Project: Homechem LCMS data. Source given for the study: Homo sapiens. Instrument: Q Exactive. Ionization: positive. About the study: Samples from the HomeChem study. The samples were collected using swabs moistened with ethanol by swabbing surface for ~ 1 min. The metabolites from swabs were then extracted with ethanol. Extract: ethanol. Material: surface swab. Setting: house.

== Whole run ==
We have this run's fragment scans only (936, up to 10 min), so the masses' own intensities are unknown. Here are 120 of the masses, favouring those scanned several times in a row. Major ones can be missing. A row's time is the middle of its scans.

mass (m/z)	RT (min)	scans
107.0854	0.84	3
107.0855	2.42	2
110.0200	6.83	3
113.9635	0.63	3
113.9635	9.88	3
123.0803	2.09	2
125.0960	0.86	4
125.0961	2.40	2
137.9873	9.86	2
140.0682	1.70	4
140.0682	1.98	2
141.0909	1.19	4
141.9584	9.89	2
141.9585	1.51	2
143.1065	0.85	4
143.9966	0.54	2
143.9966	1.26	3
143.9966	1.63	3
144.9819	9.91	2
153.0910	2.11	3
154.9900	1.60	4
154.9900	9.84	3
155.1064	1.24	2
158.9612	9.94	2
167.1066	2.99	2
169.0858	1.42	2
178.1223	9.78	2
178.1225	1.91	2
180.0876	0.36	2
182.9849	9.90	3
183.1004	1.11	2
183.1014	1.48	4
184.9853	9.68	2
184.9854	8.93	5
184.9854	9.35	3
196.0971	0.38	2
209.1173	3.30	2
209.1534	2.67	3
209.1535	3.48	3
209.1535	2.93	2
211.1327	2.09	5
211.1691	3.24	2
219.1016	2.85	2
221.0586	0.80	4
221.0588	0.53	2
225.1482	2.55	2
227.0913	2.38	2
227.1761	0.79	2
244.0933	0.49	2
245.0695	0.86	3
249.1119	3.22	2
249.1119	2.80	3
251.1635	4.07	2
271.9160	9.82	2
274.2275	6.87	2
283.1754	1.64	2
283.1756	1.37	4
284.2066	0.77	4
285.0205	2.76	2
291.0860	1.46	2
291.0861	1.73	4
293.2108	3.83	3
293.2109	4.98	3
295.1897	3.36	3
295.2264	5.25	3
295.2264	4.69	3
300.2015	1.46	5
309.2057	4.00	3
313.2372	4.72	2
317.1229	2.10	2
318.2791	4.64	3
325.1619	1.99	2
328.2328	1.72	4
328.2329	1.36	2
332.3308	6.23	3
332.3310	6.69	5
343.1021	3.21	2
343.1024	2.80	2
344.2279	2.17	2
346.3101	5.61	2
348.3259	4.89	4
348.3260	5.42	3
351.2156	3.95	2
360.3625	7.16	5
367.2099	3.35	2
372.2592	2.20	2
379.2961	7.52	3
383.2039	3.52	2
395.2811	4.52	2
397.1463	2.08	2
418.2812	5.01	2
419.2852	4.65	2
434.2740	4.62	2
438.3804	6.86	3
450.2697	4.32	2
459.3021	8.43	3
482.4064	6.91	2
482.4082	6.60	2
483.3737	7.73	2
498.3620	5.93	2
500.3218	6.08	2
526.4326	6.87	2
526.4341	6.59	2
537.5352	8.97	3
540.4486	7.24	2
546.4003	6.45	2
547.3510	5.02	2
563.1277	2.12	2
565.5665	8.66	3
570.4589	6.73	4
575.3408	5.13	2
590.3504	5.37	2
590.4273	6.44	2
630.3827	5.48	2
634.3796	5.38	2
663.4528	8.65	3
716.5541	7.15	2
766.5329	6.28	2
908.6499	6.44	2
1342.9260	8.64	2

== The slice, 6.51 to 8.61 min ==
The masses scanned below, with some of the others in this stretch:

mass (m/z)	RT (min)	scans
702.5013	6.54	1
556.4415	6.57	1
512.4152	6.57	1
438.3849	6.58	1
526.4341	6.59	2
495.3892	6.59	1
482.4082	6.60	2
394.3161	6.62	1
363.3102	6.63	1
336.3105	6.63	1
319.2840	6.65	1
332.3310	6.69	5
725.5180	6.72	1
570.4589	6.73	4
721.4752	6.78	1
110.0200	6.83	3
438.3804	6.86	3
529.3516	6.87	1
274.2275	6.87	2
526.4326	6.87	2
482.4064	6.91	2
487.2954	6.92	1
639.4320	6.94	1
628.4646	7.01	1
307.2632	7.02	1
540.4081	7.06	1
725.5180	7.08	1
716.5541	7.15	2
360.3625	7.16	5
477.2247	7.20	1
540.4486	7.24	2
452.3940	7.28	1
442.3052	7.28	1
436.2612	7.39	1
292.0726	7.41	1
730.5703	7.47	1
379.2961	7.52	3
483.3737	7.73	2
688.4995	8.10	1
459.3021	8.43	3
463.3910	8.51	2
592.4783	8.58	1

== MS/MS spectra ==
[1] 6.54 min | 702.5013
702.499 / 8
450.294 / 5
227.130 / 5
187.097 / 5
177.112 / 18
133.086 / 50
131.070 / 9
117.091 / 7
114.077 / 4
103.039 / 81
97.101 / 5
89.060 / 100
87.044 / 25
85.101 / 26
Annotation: Likely formula C34H68O13 ([M+NH4]+, ion C34H72NO13+). Class: Carboxylic acids and derivatives.
Annotated peaks:
- 85.101: C6H13+
- 87.044: C4H7O2+
- 89.060: C4H9O2+
- 97.101: C7H13+
- 103.039: C4H7O3+
- 117.091: C6H13O2+
- 131.070: C6H11O3+
- 133.086: C6H13O3+
- 177.112: C8H17O4+
- 187.097: C9H15O4+
- 702.499: C34H72NO13+ precursor

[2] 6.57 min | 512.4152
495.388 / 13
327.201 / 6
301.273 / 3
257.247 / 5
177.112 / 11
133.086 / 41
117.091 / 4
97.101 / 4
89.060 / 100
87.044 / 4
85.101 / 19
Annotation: [M+NH4]+ of C26H54O8; probably Dodecylheptaglycol, CCCCCCCCCCCCOCCOCCOCCOCCOCCOCCOCCO or a near isomer. Class: Organooxygen compounds.
Annotated peaks:
- 85.101: C6H13+
- 89.060: C4H9O2+
- 133.086: C6H13O3+
- 177.112: C8H17O4+
- 257.247: C16H33O2+
- 327.201: C14H31O8+
- 495.388: C26H55O8+ (loss of NH3)

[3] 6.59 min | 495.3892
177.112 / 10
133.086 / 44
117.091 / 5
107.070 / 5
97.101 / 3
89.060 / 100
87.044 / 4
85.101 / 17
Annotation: Elutes with scan 2, and the two masses fit one molecule, C26H54O8, as [M+NH4]+ there and [M+H]+ here. That would make the ion C26H55O8+.
Annotated peaks:
- 85.101: C6H13+
- 87.044: C4H7O2+
- 89.060: C4H9O2+
- 107.070: C4H11O3+
- 117.091: C6H13O2+
- 133.086: C6H13O3+
- 177.112: C8H17O4+

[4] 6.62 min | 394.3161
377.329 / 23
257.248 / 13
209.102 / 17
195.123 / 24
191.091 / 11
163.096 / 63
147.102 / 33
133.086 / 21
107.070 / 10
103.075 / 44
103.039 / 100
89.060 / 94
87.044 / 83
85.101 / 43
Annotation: Likely formula C20H40O6 ([M+NH4]+, ion C20H44NO6+).
Annotated peaks:
- 85.101: C6H13+
- 87.044: C4H7O2+
- 89.060: C4H9O2+
- 103.039: C4H7O3+
- 103.075: C5H11O2+
- 107.070: C4H11O3+
- 133.086: C6H13O3+
- 147.102: C7H15O3+
- 163.096: C7H15O4+
- 191.091: C8H15O5+
- 195.123: C8H19O5+
- 209.102: C8H17O6+
- 257.248: C16H33O2+
Structure candidates for C20H40O6 [M+NH4]+, most likely first:
- 2-[2-[2-(2-dodecoxyethoxy)ethoxy]ethoxy]acetic acid, CCCCCCCCCCCCOCCOCCOCCOCC(=O)O 37%
- something else 63%

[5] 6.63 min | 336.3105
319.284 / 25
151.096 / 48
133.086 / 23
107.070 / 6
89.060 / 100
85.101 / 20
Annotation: [M+NH4]+ of C18H38O4; probably Triethylene Glycol Monododecyl Ether, CCCCCCCCCCCCOCCOCCOCCO or a near isomer. Class: Organooxygen compounds.
Annotated peaks:
- 85.101: C6H13+
- 107.070: C4H11O3+
- 151.096: C6H15O4+
- 319.284: C18H39O4+ (loss of NH3)

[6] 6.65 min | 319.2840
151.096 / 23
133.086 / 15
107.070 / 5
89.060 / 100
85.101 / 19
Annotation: Comes out with scan 5, and together they fit one molecule, C18H38O4, as [M+NH4]+ there and [M+H]+ here. So this ion is probably C18H39O4+.
Annotated peaks:
- 85.101: C6H13+
- 107.070: C4H11O3+
- 151.096: C6H15O4+

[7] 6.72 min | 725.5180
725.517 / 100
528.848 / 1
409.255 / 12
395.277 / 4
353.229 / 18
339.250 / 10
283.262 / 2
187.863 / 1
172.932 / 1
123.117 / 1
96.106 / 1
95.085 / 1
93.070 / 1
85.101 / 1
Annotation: Low-mass fragments fit 123.117 C9H15+, 95.085 C7H11+, 93.070 C7H9+, 85.101 C6H13+. Tentative formulas, best first: C39H74NaO10+, score 0.36. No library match.

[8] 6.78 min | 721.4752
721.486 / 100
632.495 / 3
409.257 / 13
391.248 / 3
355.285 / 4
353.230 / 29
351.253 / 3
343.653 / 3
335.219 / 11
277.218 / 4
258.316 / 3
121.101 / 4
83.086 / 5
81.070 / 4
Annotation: Low-mass fragments fit 121.101 C9H13+, 83.086 C6H11+, 81.070 C6H9+. No formula scored well. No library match.

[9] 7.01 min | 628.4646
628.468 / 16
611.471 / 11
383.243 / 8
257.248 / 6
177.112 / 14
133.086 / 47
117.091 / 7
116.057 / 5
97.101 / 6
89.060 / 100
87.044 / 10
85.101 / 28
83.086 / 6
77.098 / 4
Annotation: Likely formula C31H62O11 ([M+NH4]+, ion C31H66NO11+). Class: Carboxylic acids and derivatives.
Annotated peaks:
- 83.086: C6H11+
- 85.101: C6H13+
- 87.044: C4H7O2+
- 89.060: C4H9O2+
- 97.101: C7H13+
- 117.091: C6H13O2+
- 133.086: C6H13O3+
- 177.112: C8H17O4+
- 257.248: C16H33O2+
- 628.468: C31H66NO11+ precursor
Structure candidates for C31H62O11 [M+NH4]+, most likely first:
- CCCCCCCCCCCCOCCOCCOCCOCCOCCOCCOCCOCCOCCC(=O)O 8%
- CCCCCCCCCCCCOCCOCCOCCOCCOCCOCCOCCOCCOCCOC=O (in silico) 4%
- something else 88%

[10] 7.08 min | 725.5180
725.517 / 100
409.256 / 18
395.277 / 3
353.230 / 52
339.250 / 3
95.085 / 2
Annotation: Tentative formulas, best first: C39H74NaO10+, score 0.35. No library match.

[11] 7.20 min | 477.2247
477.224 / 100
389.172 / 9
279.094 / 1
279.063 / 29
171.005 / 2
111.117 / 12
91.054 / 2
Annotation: Tentatively CC(C)C(=O)OCC(C)(C)C(OC(=O)c1ccccc1C(=O)OCc1ccccc1)C(C)C or a related isomer (C27H34O6, [M+Na]+). Class: Benzene and substituted derivatives.
Annotated peaks:
- 91.054: C7H7+
- 111.117: C8H15+
- 279.063: C15H12NaO4+
- 389.172: C23H26NaO4+ (loss of C4H8O2)
- 477.224: C27H34NaO6+ precursor

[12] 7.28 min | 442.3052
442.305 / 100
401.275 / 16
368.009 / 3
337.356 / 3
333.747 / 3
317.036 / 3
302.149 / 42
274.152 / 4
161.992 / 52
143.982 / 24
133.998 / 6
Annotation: Likely formula C22H46NO4P ([M+Na]+, ion C22H46NNaO4P+). Class: Organic phosphonic acids and derivatives.
Annotated peaks:
- 133.998: CH6NNaO3P+
- 143.982: C2H4NNaO3P+
- 161.992: C2H6NNaO4P+
- 302.149: C12H26NNaO4P+
- 442.305: C22H46NNaO4P+ precursor
Structure candidates for C22H46NO4P [M+Na]+, most likely first:
- CC(C)CCCCCCCOP(=O)(CC=NO)OCCCCCCCC(C)C 13%
- N-(2-didecoxyphosphorylethylidene)hydroxylamine, CCCCCCCCCCOP(=O)(CC=NO)OCCCCCCCCCC 9%
- CCCCCCCCCCOP(=O)(CNC=O)OCCCCCCCCCC (in silico) 3%
- something else 75%

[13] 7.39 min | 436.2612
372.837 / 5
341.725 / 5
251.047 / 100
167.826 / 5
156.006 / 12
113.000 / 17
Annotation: Tentative composition C24H39NO4P+.
Annotated peaks:
- 113.000: CH6O4P+
- 251.047: C12H12O4P+
Structure candidates for C24H35O4P [M+NH4]+, most likely first:
- dodecyl diphenyl phosphate, CCCCCCCCCCCCOP(=O)(Oc1ccccc1)Oc1ccccc1 46%
- something else 54%

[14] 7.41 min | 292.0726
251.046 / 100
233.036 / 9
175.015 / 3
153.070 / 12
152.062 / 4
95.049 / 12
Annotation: Low-mass fragments fit 95.049 C6H7O+. Tentative formulas, best first: C14H15NO4P+, score 0.44; C13H11FN3O4+, score 0.29. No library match.

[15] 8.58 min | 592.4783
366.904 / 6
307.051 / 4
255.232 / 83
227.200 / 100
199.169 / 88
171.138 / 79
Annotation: Likely formula C32H62O8 ([M+NH4]+, ion C32H66NO8+). Class: Glycerolipids.
Annotated peaks:
- 171.138: C10H19O2+
- 199.169: C12H23O2+
- 227.200: C14H27O2+
- 255.232: C16H31O2+
Structure candidates for C32H62O8 [M+NH4]+, most likely first:
- CCCCCCCCCCCCCC(=O)OCCOCCOCCOCCOCCOC(=O)CCCCCCC (in silico) 20%
- CCCCCCCCCCCC(=O)OCCOCCOCCOCCOCCOC(=O)CCCCCCCCC 4%
- something else 76%

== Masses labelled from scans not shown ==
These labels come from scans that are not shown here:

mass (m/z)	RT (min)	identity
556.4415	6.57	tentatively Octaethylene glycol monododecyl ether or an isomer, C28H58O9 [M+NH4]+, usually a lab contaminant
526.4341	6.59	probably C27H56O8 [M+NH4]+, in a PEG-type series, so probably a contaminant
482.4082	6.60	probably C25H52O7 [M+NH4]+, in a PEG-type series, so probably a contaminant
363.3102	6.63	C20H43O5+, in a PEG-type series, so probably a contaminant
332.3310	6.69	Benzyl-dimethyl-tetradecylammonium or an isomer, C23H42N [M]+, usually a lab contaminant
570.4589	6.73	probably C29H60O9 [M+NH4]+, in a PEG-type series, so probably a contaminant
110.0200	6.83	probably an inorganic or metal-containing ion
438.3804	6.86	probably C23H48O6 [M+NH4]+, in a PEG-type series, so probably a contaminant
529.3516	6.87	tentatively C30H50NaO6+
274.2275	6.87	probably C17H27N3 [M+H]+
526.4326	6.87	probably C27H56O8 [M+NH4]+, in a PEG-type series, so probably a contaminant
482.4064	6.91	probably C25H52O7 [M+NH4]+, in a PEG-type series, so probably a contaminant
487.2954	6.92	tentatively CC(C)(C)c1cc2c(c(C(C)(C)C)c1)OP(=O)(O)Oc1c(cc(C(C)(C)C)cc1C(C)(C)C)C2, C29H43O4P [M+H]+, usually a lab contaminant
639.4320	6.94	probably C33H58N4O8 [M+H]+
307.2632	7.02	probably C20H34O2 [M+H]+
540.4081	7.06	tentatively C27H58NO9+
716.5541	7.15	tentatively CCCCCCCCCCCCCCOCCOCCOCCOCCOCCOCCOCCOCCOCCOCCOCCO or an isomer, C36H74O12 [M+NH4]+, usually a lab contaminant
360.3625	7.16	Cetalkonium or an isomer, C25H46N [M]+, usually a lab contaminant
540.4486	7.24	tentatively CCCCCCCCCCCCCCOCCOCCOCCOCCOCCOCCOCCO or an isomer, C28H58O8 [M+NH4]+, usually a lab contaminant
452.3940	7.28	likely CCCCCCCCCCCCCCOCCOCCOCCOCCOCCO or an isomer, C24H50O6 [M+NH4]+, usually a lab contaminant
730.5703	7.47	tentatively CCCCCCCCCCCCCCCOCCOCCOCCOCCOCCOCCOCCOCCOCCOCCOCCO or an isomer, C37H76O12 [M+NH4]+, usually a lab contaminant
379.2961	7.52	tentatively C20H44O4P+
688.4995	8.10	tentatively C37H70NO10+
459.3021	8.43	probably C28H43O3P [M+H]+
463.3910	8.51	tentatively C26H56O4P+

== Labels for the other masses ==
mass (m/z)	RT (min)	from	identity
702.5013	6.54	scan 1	probably C34H68O13 [M+NH4]+
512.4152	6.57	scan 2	likely Dodecylheptaglycol or an isomer, C26H54O8 [M+NH4]+, usually a lab contaminant
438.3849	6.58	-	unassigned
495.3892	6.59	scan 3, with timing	probably [M+H]+ of the molecule that gives 512.4152 (likely Dodecylheptaglycol or an isomer), usually a lab contaminant
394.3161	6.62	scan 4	probably C20H40O6 [M+NH4]+
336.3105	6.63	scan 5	likely Triethylene Glycol Monododecyl Ether or an isomer, C18H38O4 [M+NH4]+, usually a lab contaminant
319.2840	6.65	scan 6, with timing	probably [M+H]+ of the molecule that gives 336.3105 (likely Triethylene Glycol Monododecyl Ether or an isomer), usually a lab contaminant
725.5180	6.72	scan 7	unassigned
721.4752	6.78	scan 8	unassigned
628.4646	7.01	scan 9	probably C31H62O11 [M+NH4]+
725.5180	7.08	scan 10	unassigned
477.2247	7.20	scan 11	tentatively CC(C)C(=O)OCC(C)(C)C(OC(=O)c1ccccc1C(=O)OCc1ccccc1)C(C)C or an isomer, C27H34O6 [M+Na]+, usually a lab contaminant
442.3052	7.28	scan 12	probably C22H46NO4P [M+Na]+
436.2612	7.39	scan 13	tentatively C24H39NO4P+
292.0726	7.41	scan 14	unassigned
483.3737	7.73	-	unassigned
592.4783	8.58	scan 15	probably C32H62O8 [M+NH4]+

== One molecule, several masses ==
- At 6.57 min, 2 masses probably come from one molecule, likely Dodecylheptaglycol or an isomer (C26H54O8), usually a lab contaminant: 512.4152 [M+NH4]+ and 495.3892 [M+H]+.
- At 6.63 min, 2 masses probably come from one molecule, likely Triethylene Glycol Monododecyl Ether or an isomer (C18H38O4), usually a lab contaminant: 336.3105 [M+NH4]+ and 319.2840 [M+H]+.